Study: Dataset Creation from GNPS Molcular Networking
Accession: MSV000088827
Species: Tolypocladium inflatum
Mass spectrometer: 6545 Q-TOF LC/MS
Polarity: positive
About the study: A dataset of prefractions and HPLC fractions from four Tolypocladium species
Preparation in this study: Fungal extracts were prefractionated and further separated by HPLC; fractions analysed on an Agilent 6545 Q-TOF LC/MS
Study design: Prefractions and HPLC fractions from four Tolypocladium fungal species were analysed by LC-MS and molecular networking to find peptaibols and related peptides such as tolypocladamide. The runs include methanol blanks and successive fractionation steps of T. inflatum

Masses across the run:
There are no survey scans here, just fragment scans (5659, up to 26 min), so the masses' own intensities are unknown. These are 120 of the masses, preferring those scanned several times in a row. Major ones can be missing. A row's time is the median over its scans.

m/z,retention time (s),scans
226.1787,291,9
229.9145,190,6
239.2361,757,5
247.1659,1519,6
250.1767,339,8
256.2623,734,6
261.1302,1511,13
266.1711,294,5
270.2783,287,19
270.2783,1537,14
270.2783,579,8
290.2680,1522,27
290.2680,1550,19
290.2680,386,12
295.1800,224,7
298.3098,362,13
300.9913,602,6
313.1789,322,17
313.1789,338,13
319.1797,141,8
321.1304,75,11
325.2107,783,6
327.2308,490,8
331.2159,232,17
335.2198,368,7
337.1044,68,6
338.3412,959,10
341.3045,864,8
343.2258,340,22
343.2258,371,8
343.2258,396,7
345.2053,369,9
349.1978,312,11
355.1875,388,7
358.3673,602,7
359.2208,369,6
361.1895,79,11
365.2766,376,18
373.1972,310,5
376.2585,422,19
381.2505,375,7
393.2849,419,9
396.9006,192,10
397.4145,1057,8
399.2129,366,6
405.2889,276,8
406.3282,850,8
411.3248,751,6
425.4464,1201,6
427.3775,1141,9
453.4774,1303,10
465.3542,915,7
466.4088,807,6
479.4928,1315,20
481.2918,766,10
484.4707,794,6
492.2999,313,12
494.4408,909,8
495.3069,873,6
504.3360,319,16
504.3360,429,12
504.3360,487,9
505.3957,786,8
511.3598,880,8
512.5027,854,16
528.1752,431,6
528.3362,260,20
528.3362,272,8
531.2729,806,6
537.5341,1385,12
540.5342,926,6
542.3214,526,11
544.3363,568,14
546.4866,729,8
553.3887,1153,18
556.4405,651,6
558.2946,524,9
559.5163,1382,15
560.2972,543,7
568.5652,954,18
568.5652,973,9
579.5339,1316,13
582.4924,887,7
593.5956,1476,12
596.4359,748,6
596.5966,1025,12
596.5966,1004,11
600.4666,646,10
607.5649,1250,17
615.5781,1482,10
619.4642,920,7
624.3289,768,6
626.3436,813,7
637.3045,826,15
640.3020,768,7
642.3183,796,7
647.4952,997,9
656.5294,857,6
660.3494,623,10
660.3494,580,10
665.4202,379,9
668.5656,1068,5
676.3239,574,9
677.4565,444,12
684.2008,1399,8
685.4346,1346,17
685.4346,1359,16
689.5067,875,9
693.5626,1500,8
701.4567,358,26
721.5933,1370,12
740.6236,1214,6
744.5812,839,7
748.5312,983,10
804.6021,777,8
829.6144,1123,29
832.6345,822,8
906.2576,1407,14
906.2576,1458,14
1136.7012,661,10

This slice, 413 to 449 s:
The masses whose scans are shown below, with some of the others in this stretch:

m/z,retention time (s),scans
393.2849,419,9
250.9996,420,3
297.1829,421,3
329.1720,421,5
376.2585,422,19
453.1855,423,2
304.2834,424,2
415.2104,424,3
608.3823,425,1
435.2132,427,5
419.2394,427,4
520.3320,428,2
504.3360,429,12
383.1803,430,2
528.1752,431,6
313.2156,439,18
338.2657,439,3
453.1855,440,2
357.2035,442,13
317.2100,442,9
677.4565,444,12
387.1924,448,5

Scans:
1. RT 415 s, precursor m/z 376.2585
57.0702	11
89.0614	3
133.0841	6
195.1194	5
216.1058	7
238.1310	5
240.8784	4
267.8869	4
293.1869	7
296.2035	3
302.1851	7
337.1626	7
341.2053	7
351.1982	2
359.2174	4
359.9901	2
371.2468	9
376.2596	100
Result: Best ion formula, uncertain: C21H34N3O3+. A better scan would help confirm this.

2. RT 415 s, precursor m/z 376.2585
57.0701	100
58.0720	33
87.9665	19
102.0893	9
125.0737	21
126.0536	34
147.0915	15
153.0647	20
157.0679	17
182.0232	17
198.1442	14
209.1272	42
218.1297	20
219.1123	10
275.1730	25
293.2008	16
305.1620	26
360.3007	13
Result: Best ion formula, uncertain: C21H34N3O3+.

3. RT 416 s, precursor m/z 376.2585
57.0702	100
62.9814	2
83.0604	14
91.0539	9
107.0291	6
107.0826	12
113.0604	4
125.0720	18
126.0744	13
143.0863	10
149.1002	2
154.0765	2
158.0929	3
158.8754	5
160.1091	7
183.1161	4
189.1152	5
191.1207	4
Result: Ion C21H34N3O3+, likely [M+H]+ of C21H33N3O3; structure open. A better scan would help confirm this. Confidence 0.77.
Ranked candidates for C21H33N3O3 [M+H]+: CC(C)(C)C(=O)Nc1cc(NC(=O)C(C)(C)C)cc(NC(=O)C(C)(C)C)c1, p=0.19; something else, p=0.81
Assigned peaks: 57.0702 C4H9+; 83.0604 C4H7N2+; 91.0539 C7H7+; 107.0826 C3H11N2O2+; 125.0720 C6H9N2O+; 143.0863 C11H11+; 160.1091 C6H14N3O2+

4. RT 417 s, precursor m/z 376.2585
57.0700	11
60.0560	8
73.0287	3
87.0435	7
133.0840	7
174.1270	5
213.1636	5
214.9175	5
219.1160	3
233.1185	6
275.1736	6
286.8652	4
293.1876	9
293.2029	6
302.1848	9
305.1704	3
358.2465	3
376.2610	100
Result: Ion C21H34N3O3+, likely [M+H]+ of C21H33N3O3; structure open. A better scan would help confirm this. Confidence 0.77.
Ranked candidates for C21H33N3O3 [M+H]+: CC(C)(C)C(=O)Nc1cc(NC(=O)C(C)(C)C)cc(NC(=O)C(C)(C)C)c1, p=0.19; something else, p=0.81
Assigned peaks: 57.0700 C4H9+; 73.0287 C3H5O2+; 87.0435 C4H7O2+; 174.1270 C12H16N+; 213.1636 C16H21+ (C5H13N3O3 lost); 233.1185 C14H17O3+ (C7H17N3 lost); 293.1876 C16H25N2O3+ (C5H9N lost); 293.2029 C20H25N2+; 376.2610 precursor

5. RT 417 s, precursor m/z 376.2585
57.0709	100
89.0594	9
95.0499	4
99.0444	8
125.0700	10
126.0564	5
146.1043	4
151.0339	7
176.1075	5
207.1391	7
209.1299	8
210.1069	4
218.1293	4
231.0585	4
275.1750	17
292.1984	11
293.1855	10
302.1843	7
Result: Tentatively CC(C)(C)C(=O)Nc1cc(NC(=O)C(C)(C)C)cc(NC(=O)C(C)(C)C)c1 (C21H33N3O3, [M+H]+). A better scan would help confirm this. Confidence 0.52.
Ranked candidates for C21H33N3O3 [M+H]+: CC(C)(C)C(=O)Nc1cc(NC(=O)C(C)(C)C)cc(NC(=O)C(C)(C)C)c1, p=0.52; something else, p=0.48
Assigned peaks: 57.0709 C4H9+; 95.0499 C6H7O+; 99.0444 C5H7O2+; 176.1075 C11H14NO+; 207.1391 C13H19O2+ (C8H15N3O lost); 275.1750 C16H23N2O2+ (C5H11NO lost); 293.1855 C16H25N2O3+ (C5H9N lost)

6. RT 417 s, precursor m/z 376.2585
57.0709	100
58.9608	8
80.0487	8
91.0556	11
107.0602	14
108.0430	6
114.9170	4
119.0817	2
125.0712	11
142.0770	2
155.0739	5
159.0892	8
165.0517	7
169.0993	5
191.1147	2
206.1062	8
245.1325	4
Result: Tentatively CC(C)(C)C(=O)Nc1cc(NC(=O)C(C)(C)C)cc(NC(=O)C(C)(C)C)c1 (C21H33N3O3, [M+H]+). A better scan would help confirm this. Confidence 0.52.
Ranked candidates for C21H33N3O3 [M+H]+: CC(C)(C)C(=O)Nc1cc(NC(=O)C(C)(C)C)cc(NC(=O)C(C)(C)C)c1, p=0.52; something else, p=0.48
Assigned peaks: 57.0709 C4H9+; 80.0487 C5H6N+; 107.0602 C6H7N2+; 125.0712 C6H9N2O+

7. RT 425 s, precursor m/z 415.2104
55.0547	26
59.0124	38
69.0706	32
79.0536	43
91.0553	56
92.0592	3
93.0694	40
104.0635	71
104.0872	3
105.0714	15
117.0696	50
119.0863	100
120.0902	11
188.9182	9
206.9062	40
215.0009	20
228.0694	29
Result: Ion formula C24H31O6+; adduct and structure open. Confidence 0.97.
Assigned peaks: 55.0547 C4H7+; 59.0124 C2H3O2+; 69.0706 C5H9+; 79.0536 C6H7+; 91.0553 C7H7+; 93.0694 C7H9+; 117.0696 C9H9+; 119.0863 C9H11+

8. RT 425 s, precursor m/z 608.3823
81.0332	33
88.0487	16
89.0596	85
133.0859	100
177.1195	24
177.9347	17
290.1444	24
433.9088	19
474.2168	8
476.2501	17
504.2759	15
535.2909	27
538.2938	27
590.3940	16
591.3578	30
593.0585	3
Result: Best structure, with high confidence: HO-PEG13-OH, OCCOCCOCCOCCOCCOCCOCCOCCOCCOCCOCCOCCOCCO (C26H54O14, [M+NH4]+). Confidence 1.00.
Ranked candidates for C26H54O14 [M+NH4]+: HO-PEG13-OH, OCCOCCOCCOCCOCCOCCOCCOCCOCCOCCOCCOCCOCCO, p=1.00; something else, p=0.00
Assigned peaks: 81.0332 C5H5O+; 89.0596 C4H9O2+; 133.0859 C6H13O3+; 591.3578 C26H55O14+ (NH3 lost)

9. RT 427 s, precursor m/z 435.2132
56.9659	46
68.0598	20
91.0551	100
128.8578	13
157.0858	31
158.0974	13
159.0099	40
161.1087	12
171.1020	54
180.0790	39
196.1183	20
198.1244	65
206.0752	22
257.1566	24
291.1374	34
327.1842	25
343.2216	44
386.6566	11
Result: By mass alone: 171.1020 C9H15O3+, 158.0974 C11H12N+, 91.0551 C7H7+. Possible markers: 91.0551 (benzyl or tropylium). No confident formula. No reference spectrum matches.

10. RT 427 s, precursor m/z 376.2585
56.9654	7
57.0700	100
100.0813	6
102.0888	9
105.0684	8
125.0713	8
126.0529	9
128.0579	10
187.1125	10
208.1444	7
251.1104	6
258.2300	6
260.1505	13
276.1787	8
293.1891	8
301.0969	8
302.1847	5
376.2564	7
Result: Best ion formula, uncertain: C21H34N3O3+. Confidence 0.59.
Ranked candidates for C21H33N3O3 [M+H]+: CC(C)(C)C(=O)Nc1cc(NC(=O)C(C)(C)C)cc(NC(=O)C(C)(C)C)c1, p=0.15; something else, p=0.85
Assigned peaks: 57.0700 C4H9+; 125.0713 C6H9N2O+; 187.1125 C13H15O+ (C8H19N3O2 lost); 208.1444 C11H18N3O+ (C10H16O2 lost); 376.2564 precursor

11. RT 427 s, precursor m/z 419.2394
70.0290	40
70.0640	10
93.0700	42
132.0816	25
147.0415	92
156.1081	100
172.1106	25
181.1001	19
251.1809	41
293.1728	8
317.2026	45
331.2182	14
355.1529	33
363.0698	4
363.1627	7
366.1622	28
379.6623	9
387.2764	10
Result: By mass alone: 132.0816 C9H10N+, 93.0700 C7H9+, 70.0290 C3H4NO+. No confident formula. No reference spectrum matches.

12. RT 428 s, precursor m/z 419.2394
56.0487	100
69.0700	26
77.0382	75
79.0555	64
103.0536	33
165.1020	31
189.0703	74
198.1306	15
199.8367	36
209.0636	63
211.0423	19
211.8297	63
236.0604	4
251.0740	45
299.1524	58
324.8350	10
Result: By mass alone: 77.0382 C6H5+, 69.0700 C5H9+. No confident formula. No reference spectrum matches.

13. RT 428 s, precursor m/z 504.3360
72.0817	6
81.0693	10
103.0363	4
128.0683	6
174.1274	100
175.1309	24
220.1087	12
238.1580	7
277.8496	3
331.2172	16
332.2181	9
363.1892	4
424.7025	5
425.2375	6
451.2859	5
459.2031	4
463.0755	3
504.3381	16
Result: By mass alone: 174.1274 C12H16N+, 81.0693 C6H9+. No confident formula. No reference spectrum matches.

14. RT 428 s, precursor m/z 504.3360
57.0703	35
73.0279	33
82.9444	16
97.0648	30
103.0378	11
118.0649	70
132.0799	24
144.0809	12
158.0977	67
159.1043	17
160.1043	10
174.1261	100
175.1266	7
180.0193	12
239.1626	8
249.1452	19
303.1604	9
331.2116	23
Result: By mass alone: 144.0809 C10H10N+, 118.0649 C8H8N+, 97.0648 C6H9O+, 73.0279 C3H5O2+, 57.0703 C4H9+. No confident formula. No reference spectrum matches.

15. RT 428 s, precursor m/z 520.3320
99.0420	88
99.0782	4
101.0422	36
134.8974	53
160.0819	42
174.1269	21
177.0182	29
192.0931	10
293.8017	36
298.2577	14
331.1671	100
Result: Ion formula C22H50NO12+; adduct and structure open. A better scan would help confirm this. Some main peaks are unassigned, so the spectrum may be mixed.

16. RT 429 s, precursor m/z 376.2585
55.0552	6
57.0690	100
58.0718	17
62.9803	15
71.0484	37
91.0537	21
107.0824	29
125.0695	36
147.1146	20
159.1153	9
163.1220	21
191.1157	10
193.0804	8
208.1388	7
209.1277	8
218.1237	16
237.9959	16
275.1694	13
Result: Ion C21H34N3O3+, likely [M+H]+ of C21H33N3O3; structure open. A better scan would help confirm this. Confidence 0.77.
Ranked candidates for C21H33N3O3 [M+H]+: CC(C)(C)C(=O)Nc1cc(NC(=O)C(C)(C)C)cc(NC(=O)C(C)(C)C)c1, p=0.19; something else, p=0.81
Assigned peaks: 55.0552 C4H7+; 57.0690 C4H9+; 71.0484 C4H7O+; 91.0537 C7H7+; 107.0824 C3H11N2O2+

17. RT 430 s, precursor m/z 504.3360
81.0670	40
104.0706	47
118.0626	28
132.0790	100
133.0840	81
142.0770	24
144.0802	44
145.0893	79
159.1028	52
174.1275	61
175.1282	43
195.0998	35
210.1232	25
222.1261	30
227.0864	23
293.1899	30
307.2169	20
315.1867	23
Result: By mass alone: 174.1275 C12H16N+, 104.0706 C4H10NO2+. No confident formula. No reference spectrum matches.

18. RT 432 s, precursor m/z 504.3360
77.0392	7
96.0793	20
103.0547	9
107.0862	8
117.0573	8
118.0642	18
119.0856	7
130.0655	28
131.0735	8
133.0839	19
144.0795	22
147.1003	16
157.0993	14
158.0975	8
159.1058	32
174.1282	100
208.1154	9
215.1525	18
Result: By mass alone: 174.1282 C12H16N+, 130.0655 C9H8N+, 119.0856 C9H11+, 107.0862 C8H11+, 103.0547 C8H7+, 77.0392 C6H5+. Possible markers: 130.0655 (indole methylene). No confident formula. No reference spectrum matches.

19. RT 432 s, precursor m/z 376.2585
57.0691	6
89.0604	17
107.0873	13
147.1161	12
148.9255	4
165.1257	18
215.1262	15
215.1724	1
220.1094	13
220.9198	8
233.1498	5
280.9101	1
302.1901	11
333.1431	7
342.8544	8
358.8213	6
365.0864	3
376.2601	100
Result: Ion C21H34N3O3+, likely [M+H]+ of C21H33N3O3; structure open. A better scan would help confirm this. Confidence 0.77.
Ranked candidates for C21H33N3O3 [M+H]+: CC(C)(C)C(=O)Nc1cc(NC(=O)C(C)(C)C)cc(NC(=O)C(C)(C)C)c1, p=0.19; something else, p=0.81
Assigned peaks: 57.0691 C4H9+; 147.1161 C11H15+; 165.1257 C9H15N3+•; 376.2601 precursor

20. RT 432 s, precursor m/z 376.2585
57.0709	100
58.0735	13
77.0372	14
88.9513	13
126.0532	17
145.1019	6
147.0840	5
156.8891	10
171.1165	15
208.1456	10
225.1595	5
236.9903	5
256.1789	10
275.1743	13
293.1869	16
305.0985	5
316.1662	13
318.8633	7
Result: Ion C21H34N3O3+, likely [M+H]+ of C21H33N3O3; structure open. A better scan would help confirm this. Confidence 0.77.
Ranked candidates for C21H33N3O3 [M+H]+: CC(C)(C)C(=O)Nc1cc(NC(=O)C(C)(C)C)cc(NC(=O)C(C)(C)C)c1, p=0.19; something else, p=0.81
Assigned peaks: 57.0709 C4H9+; 145.1019 C11H13+; 171.1165 C13H15+; 208.1456 C11H18N3O+ (C10H16O2 lost); 225.1595 C12H21N2O2+ (C9H13NO lost); 293.1869 C16H25N2O3+ (C5H9N lost)

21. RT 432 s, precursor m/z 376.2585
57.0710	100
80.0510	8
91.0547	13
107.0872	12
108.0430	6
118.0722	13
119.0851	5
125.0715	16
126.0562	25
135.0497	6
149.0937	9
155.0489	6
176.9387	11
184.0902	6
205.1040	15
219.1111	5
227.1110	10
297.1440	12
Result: Best ion formula, uncertain: C21H34N3O3+. A better scan would help confirm this.

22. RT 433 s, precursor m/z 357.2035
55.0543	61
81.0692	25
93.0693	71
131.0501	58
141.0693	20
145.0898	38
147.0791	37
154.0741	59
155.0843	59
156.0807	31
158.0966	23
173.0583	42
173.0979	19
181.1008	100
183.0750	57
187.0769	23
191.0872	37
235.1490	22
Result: Ion C20H30NaO4+, likely [M+Na]+ of C20H30O4; structure open. A better scan would help confirm this. Confidence 0.72.
Assigned peaks: 55.0543 C4H7+; 81.0692 C6H9+; 93.0693 C7H9+; 131.0501 C9H7O+; 141.0693 C11H9+; 147.0791 C8H12NaO+; 173.0583 C9H10NaO2+ (C11H20O2 lost); 181.1008 C14H13+; 235.1490 C18H19+

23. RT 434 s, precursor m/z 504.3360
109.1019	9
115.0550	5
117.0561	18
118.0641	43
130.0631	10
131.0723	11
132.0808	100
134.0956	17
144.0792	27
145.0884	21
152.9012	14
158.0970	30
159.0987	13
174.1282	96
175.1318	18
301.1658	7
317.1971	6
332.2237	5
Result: By mass alone: 174.1282 C12H16N+, 158.0970 C11H12N+, 132.0808 C9H10N+, 115.0550 C9H7+, 109.1019 C8H13+. No confident formula. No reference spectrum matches.

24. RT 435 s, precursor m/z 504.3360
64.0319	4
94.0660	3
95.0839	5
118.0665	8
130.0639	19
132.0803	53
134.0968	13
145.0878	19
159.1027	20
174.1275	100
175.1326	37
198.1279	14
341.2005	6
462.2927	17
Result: By mass alone: 174.1275 C12H16N+, 134.0968 C9H12N+, 132.0803 C9H10N+. No confident formula. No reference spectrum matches.

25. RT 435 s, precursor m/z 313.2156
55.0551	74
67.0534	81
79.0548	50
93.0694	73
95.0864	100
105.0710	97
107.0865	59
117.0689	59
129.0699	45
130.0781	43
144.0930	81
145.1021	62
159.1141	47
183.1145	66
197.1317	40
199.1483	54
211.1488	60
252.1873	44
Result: Ion formula C21H29O2+; adduct and structure open. Confidence 0.99.
Assigned peaks: 55.0551 C4H7+; 67.0534 C5H7+; 79.0548 C6H7+; 93.0694 C7H9+; 95.0864 C7H11+; 105.0710 C8H9+; 107.0865 C8H11+; 129.0699 C10H9+ (C11H20O2 lost); 130.0781 C10H10+•; 144.0930 C11H12+•; 145.1021 C11H13+ (C10H16O2 lost); 199.1483 C15H19+ (C6H10O2 lost); 211.1488 C16H19+ (C5H10O2 lost); 252.1873 C19H24+•

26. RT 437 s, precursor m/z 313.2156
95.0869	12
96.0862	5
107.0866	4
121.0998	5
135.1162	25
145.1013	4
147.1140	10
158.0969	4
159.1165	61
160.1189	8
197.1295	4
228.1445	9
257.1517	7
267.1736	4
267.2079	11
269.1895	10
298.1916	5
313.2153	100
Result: Ion formula C21H29O2+; adduct and structure open. Confidence 0.94.
Assigned peaks: 107.0866 C8H11+; 135.1162 C10H15+ (C11H14O2 lost); 145.1013 C11H13+ (C10H16O2 lost); 159.1165 C12H15+ (C9H14O2 lost); 267.1736 C19H23O+ (C2H6O lost); 269.1895 C19H25O+ (C2H4O lost); 313.2153 precursor

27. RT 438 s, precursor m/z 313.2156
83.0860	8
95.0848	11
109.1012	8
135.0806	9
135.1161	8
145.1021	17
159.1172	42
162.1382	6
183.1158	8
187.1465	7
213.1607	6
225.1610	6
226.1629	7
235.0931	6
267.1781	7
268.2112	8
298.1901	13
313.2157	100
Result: Ion formula C21H29O2+; adduct and structure open. Confidence 0.96.
Assigned peaks: 83.0860 C6H11+; 95.0848 C7H11+; 109.1012 C8H13+; 135.0806 C9H11O+ (C12H18O lost); 135.1161 C10H15+ (C11H14O2 lost); 145.1021 C11H13+ (C10H16O2 lost); 159.1172 C12H15+ (C9H14O2 lost); 313.2157 precursor

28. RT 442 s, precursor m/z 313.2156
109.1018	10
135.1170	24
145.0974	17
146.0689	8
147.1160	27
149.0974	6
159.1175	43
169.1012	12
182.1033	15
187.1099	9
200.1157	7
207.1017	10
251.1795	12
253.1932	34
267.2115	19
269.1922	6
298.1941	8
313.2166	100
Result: Ion formula C21H29O2+; adduct and structure open. Confidence 0.98.
Assigned peaks: 109.1018 C8H13+; 135.1170 C10H15+ (C11H14O2 lost); 147.1160 C11H15+ (C10H14O2 lost); 159.1175 C12H15+ (C9H14O2 lost); 169.1012 C13H13+ (C8H16O2 lost); 251.1795 C19H23+ (C2H6O2 lost); 267.2115 C20H27+ (CH2O2 lost); 298.1941 C20H26O2+•; 313.2166 precursor

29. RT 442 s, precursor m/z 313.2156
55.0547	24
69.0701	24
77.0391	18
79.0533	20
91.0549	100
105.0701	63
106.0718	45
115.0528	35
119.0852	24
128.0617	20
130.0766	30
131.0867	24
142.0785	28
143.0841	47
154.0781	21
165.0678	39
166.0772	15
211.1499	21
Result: Ion formula C21H29O2+; adduct and structure open. Confidence 0.97.
Assigned peaks: 55.0547 C4H7+; 69.0701 C5H9+; 77.0391 C6H5+; 91.0549 C7H7+; 105.0701 C8H9+; 119.0852 C9H11+ (C12H18O2 lost); 128.0617 C10H8+•; 142.0785 C11H10+•; 154.0781 C12H10+•; 166.0772 C13H10+•

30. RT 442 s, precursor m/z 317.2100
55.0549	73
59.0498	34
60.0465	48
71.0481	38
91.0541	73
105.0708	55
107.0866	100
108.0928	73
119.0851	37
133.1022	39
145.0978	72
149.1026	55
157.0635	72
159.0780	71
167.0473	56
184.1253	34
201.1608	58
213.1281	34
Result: Ion formula C20H29O3+; adduct and structure open. Confidence 0.98.
Assigned peaks: 55.0549 C4H7+; 59.0498 C3H7O+; 91.0541 C7H7+; 105.0708 C8H9+; 107.0866 C8H11+; 119.0851 C9H11+ (C11H18O3 lost); 133.1022 C10H13+ (C10H16O3 lost); 184.1253 C14H16+•; 213.1281 C15H17O+ (C5H12O2 lost)

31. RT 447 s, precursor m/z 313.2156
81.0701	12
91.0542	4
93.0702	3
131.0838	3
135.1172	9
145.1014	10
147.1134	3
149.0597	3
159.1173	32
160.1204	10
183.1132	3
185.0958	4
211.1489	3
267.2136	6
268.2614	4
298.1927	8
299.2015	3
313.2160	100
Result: Ion formula C21H29O2+; adduct and structure open. Confidence 0.96.
Ranked candidates for C21H28O2 [M+H]+: CC(C=CC1=C(C)CCCC1(C)C)=CC=C1COC(=O)C=C1C, p=0.10; C=C(C)C1CCC(C)C=C1C=CC(C)=CC=CC(C)=CC(=O)O, p=0.03; something else, p=0.87
Assigned peaks: 81.0701 C6H9+; 91.0542 C7H7+; 93.0702 C7H9+; 135.1172 C10H15+ (C11H14O2 lost); 145.1014 C11H13+ (C10H16O2 lost); 149.0597 C9H9O2+ (C12H20 lost); 159.1173 C12H15+ (C9H14O2 lost); 185.0958 C13H13O+ (C8H16O lost); 211.1489 C16H19+ (C5H10O2 lost); 298.1927 C20H26O2+•; 299.2015 C20H27O2+ (CH2 lost); 313.2160 precursor

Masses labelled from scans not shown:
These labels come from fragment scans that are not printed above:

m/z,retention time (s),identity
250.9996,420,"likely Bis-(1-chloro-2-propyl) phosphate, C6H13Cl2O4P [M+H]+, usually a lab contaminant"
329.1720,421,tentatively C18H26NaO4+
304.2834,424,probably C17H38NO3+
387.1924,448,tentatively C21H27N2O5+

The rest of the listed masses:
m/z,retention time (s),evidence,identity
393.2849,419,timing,"probably [M+NH4]+ of the molecule that gives 376.2585 (C21H33N3O3), usually a lab contaminant"
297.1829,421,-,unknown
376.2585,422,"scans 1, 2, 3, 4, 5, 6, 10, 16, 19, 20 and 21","tentatively CC(C)(C)C(=O)Nc1cc(NC(=O)C(C)(C)C)cc(NC(=O)C(C)(C)C)c1, C21H33N3O3 [M+H]+, usually a lab contaminant"
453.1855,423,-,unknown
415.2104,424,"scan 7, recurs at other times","C24H31O6+ (perhaps background, or a peak's tail)"
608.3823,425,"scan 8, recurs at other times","HO-PEG13-OH, C26H54O14 [M+NH4]+, usually a lab contaminant (perhaps background, or a peak's tail)"
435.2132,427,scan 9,unknown
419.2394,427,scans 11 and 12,unknown
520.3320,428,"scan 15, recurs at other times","probably C22H50NO12+ (the spectrum may be mixed) (perhaps background, or a peak's tail)"
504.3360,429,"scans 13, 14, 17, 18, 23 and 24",unknown
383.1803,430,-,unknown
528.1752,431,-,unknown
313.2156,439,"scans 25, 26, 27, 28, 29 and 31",C21H29O2+
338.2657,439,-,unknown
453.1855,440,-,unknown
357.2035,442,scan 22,probably C20H30O4 [M+Na]+
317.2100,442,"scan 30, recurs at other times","C20H29O3+ (perhaps background, or a peak's tail)"
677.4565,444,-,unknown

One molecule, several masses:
- At 422 s, 2 masses probably come from one molecule, tentatively CC(C)(C)C(=O)Nc1cc(NC(=O)C(C)(C)C)cc(NC(=O)C(C)(C)C)c1 (C21H33N3O3), usually a lab contaminant: 376.2585 [M+H]+ and 393.2849 [M+NH4]+.